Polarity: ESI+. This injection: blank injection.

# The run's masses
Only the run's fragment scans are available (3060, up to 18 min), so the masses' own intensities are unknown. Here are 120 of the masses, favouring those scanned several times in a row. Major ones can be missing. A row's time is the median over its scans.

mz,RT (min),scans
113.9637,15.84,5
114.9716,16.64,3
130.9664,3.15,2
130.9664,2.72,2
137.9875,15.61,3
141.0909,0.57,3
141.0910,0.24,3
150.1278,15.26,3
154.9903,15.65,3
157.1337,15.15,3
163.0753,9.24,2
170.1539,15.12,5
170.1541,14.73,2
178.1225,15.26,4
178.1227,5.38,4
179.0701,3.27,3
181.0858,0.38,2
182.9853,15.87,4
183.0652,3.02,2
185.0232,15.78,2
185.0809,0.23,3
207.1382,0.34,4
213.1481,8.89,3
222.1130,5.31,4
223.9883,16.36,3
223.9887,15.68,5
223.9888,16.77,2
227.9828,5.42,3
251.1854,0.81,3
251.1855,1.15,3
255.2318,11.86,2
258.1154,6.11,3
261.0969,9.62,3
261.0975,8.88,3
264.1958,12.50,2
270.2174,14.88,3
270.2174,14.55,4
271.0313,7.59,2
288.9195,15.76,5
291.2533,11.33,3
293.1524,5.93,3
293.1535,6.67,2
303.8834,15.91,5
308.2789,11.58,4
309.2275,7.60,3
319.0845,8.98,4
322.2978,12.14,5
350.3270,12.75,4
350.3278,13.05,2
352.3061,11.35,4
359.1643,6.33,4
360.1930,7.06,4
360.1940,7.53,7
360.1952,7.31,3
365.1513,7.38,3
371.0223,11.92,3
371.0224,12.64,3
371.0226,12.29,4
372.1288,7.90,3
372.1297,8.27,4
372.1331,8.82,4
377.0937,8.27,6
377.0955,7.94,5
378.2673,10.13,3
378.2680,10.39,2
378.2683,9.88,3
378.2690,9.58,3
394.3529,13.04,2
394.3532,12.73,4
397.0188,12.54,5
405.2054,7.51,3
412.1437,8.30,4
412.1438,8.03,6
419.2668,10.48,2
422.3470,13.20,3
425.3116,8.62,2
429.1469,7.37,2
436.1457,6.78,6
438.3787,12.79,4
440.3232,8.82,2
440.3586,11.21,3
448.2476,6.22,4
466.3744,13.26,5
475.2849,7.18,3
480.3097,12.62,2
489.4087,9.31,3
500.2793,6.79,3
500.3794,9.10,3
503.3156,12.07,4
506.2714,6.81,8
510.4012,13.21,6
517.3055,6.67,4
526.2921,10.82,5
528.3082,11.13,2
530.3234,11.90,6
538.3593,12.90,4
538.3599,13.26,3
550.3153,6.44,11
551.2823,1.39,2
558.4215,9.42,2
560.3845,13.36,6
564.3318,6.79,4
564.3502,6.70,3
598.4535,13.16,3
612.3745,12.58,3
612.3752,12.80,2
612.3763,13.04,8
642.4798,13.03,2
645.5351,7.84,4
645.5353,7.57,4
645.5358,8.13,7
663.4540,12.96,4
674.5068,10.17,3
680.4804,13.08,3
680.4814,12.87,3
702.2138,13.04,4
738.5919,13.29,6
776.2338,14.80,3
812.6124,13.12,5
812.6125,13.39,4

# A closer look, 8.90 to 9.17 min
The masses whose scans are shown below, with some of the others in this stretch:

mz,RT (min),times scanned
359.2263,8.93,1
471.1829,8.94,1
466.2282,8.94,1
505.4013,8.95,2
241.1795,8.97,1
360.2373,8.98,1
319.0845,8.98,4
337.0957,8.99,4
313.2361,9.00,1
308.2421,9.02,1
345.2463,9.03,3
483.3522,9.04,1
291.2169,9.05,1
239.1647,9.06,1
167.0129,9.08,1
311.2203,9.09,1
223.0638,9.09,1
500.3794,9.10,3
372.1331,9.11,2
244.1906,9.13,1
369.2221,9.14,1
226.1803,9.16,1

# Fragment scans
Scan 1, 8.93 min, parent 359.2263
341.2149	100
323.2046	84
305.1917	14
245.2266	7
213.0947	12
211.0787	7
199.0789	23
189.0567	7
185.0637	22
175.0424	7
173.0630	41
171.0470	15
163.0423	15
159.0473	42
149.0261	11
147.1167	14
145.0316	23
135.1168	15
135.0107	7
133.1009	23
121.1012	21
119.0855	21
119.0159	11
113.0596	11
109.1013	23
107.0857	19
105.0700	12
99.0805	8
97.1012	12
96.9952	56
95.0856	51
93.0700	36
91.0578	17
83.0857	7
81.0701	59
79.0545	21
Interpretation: Reads as metal adduct ion.

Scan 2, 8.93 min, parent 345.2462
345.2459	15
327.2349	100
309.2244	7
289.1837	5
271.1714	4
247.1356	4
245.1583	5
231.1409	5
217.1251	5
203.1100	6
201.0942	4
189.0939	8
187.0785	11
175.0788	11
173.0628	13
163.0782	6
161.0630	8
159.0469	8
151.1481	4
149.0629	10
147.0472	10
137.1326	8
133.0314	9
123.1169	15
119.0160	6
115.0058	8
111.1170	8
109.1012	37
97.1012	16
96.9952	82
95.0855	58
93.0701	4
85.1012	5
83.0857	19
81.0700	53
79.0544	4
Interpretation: Candidate ion formulas, none certain: C19H37O3S+ 0.52. Assuming C19H37O3S+: fragments: 327.2349 C19H35O2S+, 309.2244 C19H33OS+, 289.1837 C15H29O3S+, 245.1583 C13H25O2S+, 231.1409 C12H23O2S+, 217.1251 C11H21O2S+, 203.1100 C10H19O2S+, 201.0942 C10H17O2S+, 189.0939 C9H17O2S+, 187.0785 C9H15O2S+, 175.0788 C8H15O2S+, 173.0628 C8H13O2S+, 163.0782 C7H15O2S+, 161.0630 C7H13O2S+, 159.0469 C7H11O2S+, 151.1481 C11H19+, 149.0629 C6H13O2S+, 147.0472 C6H11O2S+, 137.1326 C10H17+, 133.0314 C5H9O2S+, 123.1169 C9H15+, 119.0160 C4H7O2S+, 111.1170 C8H15+, 109.1012 C8H13+, 97.1012 C7H13+, 96.9952 CH5O3S+, 95.0855 C7H11+, 93.0701 C7H9+, 85.1012 C6H13+, 83.0857 C6H11+, 81.0700 C6H9+, 79.0544 C6H7+. Precursor loses H2O to 327.2349.

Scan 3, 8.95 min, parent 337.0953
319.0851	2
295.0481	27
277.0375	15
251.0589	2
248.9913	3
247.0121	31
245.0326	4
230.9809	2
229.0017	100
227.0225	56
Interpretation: Precursor loses C3H6 to 295.0481.

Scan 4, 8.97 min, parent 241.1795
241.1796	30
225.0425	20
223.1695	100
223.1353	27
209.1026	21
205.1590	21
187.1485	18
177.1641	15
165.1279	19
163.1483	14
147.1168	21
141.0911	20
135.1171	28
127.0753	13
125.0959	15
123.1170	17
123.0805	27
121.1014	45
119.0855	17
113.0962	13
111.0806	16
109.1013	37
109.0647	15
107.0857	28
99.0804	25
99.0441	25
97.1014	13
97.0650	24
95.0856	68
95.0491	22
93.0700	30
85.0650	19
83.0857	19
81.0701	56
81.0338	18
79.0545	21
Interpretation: Ion C14H25O3+, likely [M+H]+ of C14H24O3; structure open.
Peak formulas, by exact mass:
79.0545 C6H7+
81.0338 C5H5O+
81.0701 C6H9+
83.0857 C6H11+
85.0650 C5H9O+
93.0700 C7H9+
95.0491 C6H7O+
95.0856 C7H11+
97.0650 C6H9O+
97.1014 C7H13+
99.0441 C5H7O2+
99.0804 C6H11O+
107.0857 C8H11+
109.0647 C7H9O+
109.1013 C8H13+
111.0806 C7H11O+
113.0962 C7H13O+
119.0855 C9H11+
121.1014 C9H13+
123.0805 C8H11O+
123.1170 C9H15+
125.0959 C8H13O+
127.0753 C7H11O2+
135.1171 C10H15+
141.0911 C8H13O2+
147.1168 C11H15+
163.1483 C12H19+ (loss of C2H6O3)
165.1279 C11H17O+ (loss of C3H8O2)
177.1641 C13H21+ (loss of CH2O2 + H2O)
187.1485 C14H19+ (loss of 3 H2O)
205.1590 C14H21O+ (loss of 2 H2O)
223.1695 C14H23O2+ (loss of H2O)
241.1796 C14H25O3+ (precursor)

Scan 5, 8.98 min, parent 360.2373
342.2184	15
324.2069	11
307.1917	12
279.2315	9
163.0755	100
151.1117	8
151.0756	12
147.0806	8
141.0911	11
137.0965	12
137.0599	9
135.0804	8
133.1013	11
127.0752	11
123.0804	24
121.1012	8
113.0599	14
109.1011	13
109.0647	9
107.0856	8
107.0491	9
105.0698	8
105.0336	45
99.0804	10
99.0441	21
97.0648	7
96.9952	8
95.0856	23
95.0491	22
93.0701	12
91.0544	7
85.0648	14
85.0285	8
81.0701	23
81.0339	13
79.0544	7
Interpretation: Candidate ion formulas, none certain: C18H34NO6+ 0.39. By mass alone: 133.1013 C10H13+, 107.0856 C8H11+, 95.0856 C7H11+, 93.0701 C7H9+, 91.0544 C7H7+, 85.0285 C4H5O2+, 81.0701 C6H9+, 79.0544 C6H7+.

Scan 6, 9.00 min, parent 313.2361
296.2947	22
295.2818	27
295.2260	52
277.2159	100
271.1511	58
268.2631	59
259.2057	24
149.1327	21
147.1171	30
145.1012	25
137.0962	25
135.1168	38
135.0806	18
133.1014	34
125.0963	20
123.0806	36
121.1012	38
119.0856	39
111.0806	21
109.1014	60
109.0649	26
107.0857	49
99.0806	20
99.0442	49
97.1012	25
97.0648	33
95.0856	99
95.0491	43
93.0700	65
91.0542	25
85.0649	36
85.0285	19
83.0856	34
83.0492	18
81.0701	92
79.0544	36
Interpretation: Ion C18H33O4+, likely [M+H]+ of C18H32O4; structure open.
Peak formulas, by exact mass:
79.0544 C6H7+
81.0701 C6H9+
83.0492 C5H7O+
83.0856 C6H11+
85.0285 C4H5O2+
85.0649 C5H9O+
91.0542 C7H7+
93.0700 C7H9+
95.0491 C6H7O+
95.0856 C7H11+
97.0648 C6H9O+
97.1012 C7H13+
99.0442 C5H7O2+
99.0806 C6H11O+
107.0857 C8H11+
109.0649 C7H9O+
109.1014 C8H13+
111.0806 C7H11O+
119.0856 C9H11+
121.1012 C9H13+
123.0806 C8H11O+
125.0963 C8H13O+
133.1014 C10H13+
135.0806 C9H11O+
135.1168 C10H15+
137.0962 C9H13O+
145.1012 C11H13+
147.1171 C11H15+
149.1327 C11H17+
259.2057 C18H27O+ (loss of 3 H2O)
277.2159 C18H29O2+ (loss of 2 H2O)
295.2260 C18H31O3+ (loss of H2O)

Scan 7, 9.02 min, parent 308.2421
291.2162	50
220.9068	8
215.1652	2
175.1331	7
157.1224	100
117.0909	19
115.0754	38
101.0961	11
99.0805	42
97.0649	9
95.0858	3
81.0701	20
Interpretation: Ion C15H34NO5+, likely [M+NH4]+ of C15H30O5; structure open.
Peak formulas, by exact mass:
81.0701 C6H9+
97.0649 C6H9O+
99.0805 C6H11O+
101.0961 C6H13O+
115.0754 C6H11O2+
117.0909 C6H13O2+
157.1224 C9H17O2+
175.1331 C9H19O3+
291.2162 C15H31O5+ (loss of NH3)

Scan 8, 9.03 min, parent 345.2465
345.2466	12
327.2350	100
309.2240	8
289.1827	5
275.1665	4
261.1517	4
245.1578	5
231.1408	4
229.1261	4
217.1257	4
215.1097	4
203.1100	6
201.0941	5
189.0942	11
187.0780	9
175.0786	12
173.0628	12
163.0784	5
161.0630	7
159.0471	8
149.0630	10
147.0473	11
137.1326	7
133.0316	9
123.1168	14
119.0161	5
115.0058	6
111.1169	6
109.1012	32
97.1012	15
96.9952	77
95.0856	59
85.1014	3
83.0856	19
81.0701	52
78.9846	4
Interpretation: Candidate ion formulas, none certain: C19H37O3S+ 0.51. Assuming C19H37O3S+: fragment formulas: 327.2350 C19H35O2S+, 309.2240 C19H33OS+, 289.1827 C15H29O3S+, 261.1517 C13H25O3S+, 245.1578 C13H25O2S+, 231.1408 C12H23O2S+, 217.1257 C11H21O2S+, 215.1097 C11H19O2S+, 203.1100 C10H19O2S+, 201.0941 C10H17O2S+, 189.0942 C9H17O2S+, 187.0780 C9H15O2S+, 175.0786 C8H15O2S+, 173.0628 C8H13O2S+, 163.0784 C7H15O2S+, 161.0630 C7H13O2S+, 159.0471 C7H11O2S+, 149.0630 C6H13O2S+, 147.0473 C6H11O2S+, 137.1326 C10H17+, 133.0316 C5H9O2S+, 123.1168 C9H15+, 119.0161 C4H7O2S+, 111.1169 C8H15+, 109.1012 C8H13+, 97.1012 C7H13+, 96.9952 CH5O3S+, 95.0856 C7H11+, 83.0856 C6H11+, 81.0701 C6H9+. Precursor loses H2O to 327.2350.

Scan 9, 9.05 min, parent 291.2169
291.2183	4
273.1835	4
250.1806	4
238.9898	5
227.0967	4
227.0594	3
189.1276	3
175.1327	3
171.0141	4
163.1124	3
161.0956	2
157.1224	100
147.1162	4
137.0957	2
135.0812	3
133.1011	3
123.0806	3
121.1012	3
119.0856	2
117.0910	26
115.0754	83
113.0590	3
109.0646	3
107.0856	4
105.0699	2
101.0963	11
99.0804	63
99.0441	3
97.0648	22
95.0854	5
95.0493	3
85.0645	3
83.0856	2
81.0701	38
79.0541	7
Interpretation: Appears at about the same time as scan 7, and the two masses fit one molecule, C15H30O5, as [M+NH4]+ there and [M+H]+ here. That would make the ion C15H31O5+.
Peak formulas, by exact mass:
79.0541 C6H7+
81.0701 C6H9+
95.0854 C7H11+
97.0648 C6H9O+
99.0804 C6H11O+
101.0963 C6H13O+
115.0754 C6H11O2+
117.0910 C6H13O2+
157.1224 C9H17O2+
291.2183 C15H31O5+ (precursor)

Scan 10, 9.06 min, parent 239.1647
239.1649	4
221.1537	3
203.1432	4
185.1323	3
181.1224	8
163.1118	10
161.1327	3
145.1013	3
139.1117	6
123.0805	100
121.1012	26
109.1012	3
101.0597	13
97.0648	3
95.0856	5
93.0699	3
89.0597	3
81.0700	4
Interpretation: Ion C14H23O3+, likely [M+H]+ of C14H22O3; structure open.
Peak formulas, by exact mass:
81.0700 C6H9+
95.0856 C7H11+
101.0597 C5H9O2+
121.1012 C9H13+
123.0805 C8H11O+
139.1117 C9H15O+
163.1118 C11H15O+ (loss of C3H8O2)
181.1224 C11H17O2+ (loss of C3H6O)
239.1649 C14H23O3+ (precursor)

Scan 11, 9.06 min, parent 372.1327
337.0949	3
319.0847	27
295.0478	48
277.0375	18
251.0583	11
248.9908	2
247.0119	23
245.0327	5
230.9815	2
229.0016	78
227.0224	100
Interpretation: Candidate ion formulas, none certain: C13H26NO9S+ 0.22.

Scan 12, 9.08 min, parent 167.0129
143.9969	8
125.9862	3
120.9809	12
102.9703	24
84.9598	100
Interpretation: Reads as inorganic or metal-containing ion.

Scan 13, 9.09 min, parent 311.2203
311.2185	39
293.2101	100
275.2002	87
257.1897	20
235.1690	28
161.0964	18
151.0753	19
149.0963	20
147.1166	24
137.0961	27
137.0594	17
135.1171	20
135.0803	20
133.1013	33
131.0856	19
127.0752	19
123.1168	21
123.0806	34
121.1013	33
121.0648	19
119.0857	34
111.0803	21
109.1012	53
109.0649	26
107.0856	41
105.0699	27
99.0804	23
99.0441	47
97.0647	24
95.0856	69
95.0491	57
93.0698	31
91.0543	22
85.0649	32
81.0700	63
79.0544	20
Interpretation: Composition C18H31O4+; not identified further.
Peak formulas, by exact mass:
79.0544 C6H7+
81.0700 C6H9+
85.0649 C5H9O+
91.0543 C7H7+
93.0698 C7H9+
95.0491 C6H7O+
95.0856 C7H11+
97.0647 C6H9O+
99.0441 C5H7O2+
99.0804 C6H11O+
105.0699 C8H9+
107.0856 C8H11+
109.0649 C7H9O+
109.1012 C8H13+
111.0803 C7H11O+
119.0857 C9H11+
121.0648 C8H9O+
121.1013 C9H13+
123.0806 C8H11O+
123.1168 C9H15+
127.0752 C7H11O2+
131.0856 C10H11+
133.1013 C10H13+
135.0803 C9H11O+
135.1171 C10H15+
137.0594 C8H9O2+
137.0961 C9H13O+
147.1166 C11H15+
149.0963 C10H13O+
151.0753 C9H11O2+
161.0964 C11H13O+
235.1690 C15H23O2+ (loss of C3H8O2)
257.1897 C18H25O+ (loss of 3 H2O)
275.2002 C18H27O2+ (loss of 2 H2O)
293.2101 C18H29O3+ (loss of H2O)
311.2185 C18H31O4+ (precursor)

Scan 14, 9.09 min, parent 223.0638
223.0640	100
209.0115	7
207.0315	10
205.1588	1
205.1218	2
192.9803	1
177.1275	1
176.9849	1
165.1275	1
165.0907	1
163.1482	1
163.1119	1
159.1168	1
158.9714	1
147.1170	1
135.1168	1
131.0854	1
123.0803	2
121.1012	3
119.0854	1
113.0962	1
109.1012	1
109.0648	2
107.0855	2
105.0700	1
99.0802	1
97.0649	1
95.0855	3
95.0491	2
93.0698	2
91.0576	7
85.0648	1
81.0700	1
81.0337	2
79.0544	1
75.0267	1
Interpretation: By mass alone: 105.0700 C8H9+, 81.0700 C6H9+, 79.0544 C6H7+.

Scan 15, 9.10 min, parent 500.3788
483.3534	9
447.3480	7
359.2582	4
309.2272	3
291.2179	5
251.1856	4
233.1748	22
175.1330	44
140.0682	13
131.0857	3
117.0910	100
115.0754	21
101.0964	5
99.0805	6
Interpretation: [M+NH4]+ of C24H50O9, probably PPG (8), CC(O)COC(C)COC(C)COC(C)COC(C)COC(C)COC(C)COC(C)CO. Class: Organooxygen compounds.
Peak formulas, by exact mass:
99.0805 C6H11O+
101.0964 C6H13O+
115.0754 C6H11O2+
117.0910 C6H13O2+
175.1330 C9H19O3+
233.1748 C12H25O4+
483.3534 C24H51O9+ (loss of NH3)
Chance of each structure for C24H50O9 [M+NH4]+:
77% PPG (8), CC(O)COC(C)COC(C)COC(C)COC(C)COC(C)COC(C)COC(C)CO
5% OCCCOCCCOCCCOCCCOCCCOCCCOCCCOCCCO
4% CC(O)COC(C)COC(C)COC(C)COCC(C)OCC(C)OCC(C)OCC(C)O
14% something else

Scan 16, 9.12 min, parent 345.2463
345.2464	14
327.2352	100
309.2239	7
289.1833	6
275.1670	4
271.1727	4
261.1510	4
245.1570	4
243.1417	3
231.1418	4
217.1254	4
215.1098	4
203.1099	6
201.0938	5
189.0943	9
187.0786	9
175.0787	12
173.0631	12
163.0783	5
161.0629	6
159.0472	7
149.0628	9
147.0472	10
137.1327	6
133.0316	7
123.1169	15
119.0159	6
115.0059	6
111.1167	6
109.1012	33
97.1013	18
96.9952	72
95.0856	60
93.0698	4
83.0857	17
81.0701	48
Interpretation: Candidate ion formulas, none certain: C19H37O3S+ 0.59. Assuming C19H37O3S+: fragments: 327.2352 C19H35O2S+, 309.2239 C19H33OS+, 289.1833 C15H29O3S+, 245.1570 C13H25O2S+, 231.1418 C12H23O2S+, 203.1099 C10H19O2S+, 201.0938 C10H17O2S+, 189.0943 C9H17O2S+, 187.0786 C9H15O2S+, 175.0787 C8H15O2S+, 173.0631 C8H13O2S+, 163.0783 C7H15O2S+, 161.0629 C7H13O2S+, 159.0472 C7H11O2S+, 149.0628 C6H13O2S+, 147.0472 C6H11O2S+, 137.1327 C10H17+, 133.0316 C5H9O2S+, 123.1169 C9H15+, 119.0159 C4H7O2S+, 111.1167 C8H15+, 109.1012 C8H13+, 97.1013 C7H13+, 96.9952 CH5O3S+, 95.0856 C7H11+, 83.0857 C6H11+, 81.0701 C6H9+. Precursor loses H2O to 327.2352.

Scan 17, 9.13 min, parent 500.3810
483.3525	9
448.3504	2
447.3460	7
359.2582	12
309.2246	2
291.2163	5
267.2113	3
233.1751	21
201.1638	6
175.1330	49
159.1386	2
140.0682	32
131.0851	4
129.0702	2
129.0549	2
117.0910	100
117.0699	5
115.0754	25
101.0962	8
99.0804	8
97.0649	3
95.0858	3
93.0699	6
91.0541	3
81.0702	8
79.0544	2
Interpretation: [M+NH4]+ of C24H50O9, probably PPG (8), CC(O)COC(C)COC(C)COC(C)COC(C)COC(C)COC(C)COC(C)CO. Class: Organooxygen compounds.
Peak formulas, by exact mass:
81.0702 C6H9+
93.0699 C7H9+
99.0804 C6H11O+
101.0962 C6H13O+
115.0754 C6H11O2+
117.0699 C9H9+
117.0910 C6H13O2+
131.0851 C10H11+
175.1330 C9H19O3+
201.1638 C15H21+
233.1751 C12H25O4+
483.3525 C24H51O9+ (loss of NH3)
Chance of each structure for C24H50O9 [M+NH4]+:
74% PPG (8), CC(O)COC(C)COC(C)COC(C)COC(C)COC(C)COC(C)COC(C)CO
5% OCCCOCCCOCCCOCCCOCCCOCCCOCCCOCCCO
4% CC(O)COC(C)COC(C)COC(C)COCC(C)OCC(C)OCC(C)OCC(C)O
17% something else

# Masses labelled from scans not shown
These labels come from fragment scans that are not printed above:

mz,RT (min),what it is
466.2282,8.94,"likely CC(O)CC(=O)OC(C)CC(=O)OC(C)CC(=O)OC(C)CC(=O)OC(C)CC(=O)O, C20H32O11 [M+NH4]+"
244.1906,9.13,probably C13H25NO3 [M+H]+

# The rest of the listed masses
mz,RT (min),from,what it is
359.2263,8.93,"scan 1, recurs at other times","probably a metal adduct ion (perhaps background, or a peak's tail)"
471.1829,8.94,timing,probably [M+Na]+ of the molecule that gives 466.2282 (C20H32O11)
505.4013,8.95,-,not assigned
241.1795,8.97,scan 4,probably C14H24O3 [M+H]+
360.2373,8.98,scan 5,not assigned
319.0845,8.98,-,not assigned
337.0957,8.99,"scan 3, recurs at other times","not assigned (perhaps background, or a peak's tail)"
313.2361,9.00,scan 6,probably C18H32O4 [M+H]+
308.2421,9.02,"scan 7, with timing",probably [M+NH4]+ of the molecule that gives 291.2169 (C15H30O5)
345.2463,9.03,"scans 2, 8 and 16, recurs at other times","not assigned (perhaps background, or a peak's tail)"
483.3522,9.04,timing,"probably [M+H]+ of the molecule that gives 500.3794 (likely PPG (8)), usually a lab contaminant"
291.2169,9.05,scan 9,probably C15H30O5 [M+H]+
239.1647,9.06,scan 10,probably C14H22O3 [M+H]+
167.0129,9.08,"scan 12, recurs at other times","probably an inorganic or metal-containing ion (perhaps background, or a peak's tail)"
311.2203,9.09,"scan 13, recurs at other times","C18H31O4+ (perhaps background, or a peak's tail)"
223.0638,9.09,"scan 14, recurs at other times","not assigned (perhaps background, or a peak's tail)"
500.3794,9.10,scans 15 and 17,"likely PPG (8), C24H50O9 [M+NH4]+, usually a lab contaminant"
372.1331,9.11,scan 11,not assigned
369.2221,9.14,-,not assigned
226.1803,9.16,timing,probably [M+H-H2O]+ of the molecule that gives 244.1906 (C13H25NO3)

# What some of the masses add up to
- At 8.94 min, 2 masses probably come from one molecule, likely CC(O)CC(=O)OC(C)CC(=O)OC(C)CC(=O)OC(C)CC(=O)OC(C)CC(=O)O (C20H32O11): 466.2282 [M+NH4]+ and 471.1829 [M+Na]+.
- At 9.05 min, 2 masses probably come from one molecule, C15H30O5: 291.2169 [M+H]+ and 308.2421 [M+NH4]+.
- At 9.10 min, 2 masses probably come from one molecule, likely PPG (8) (C24H50O9), usually a lab contaminant: 500.3794 [M+NH4]+ and 483.3522 [M+H]+.
- At 9.13 min, 2 masses probably come from one molecule, C13H25NO3: 244.1906 [M+H]+ and 226.1803 [M+H-H2O]+.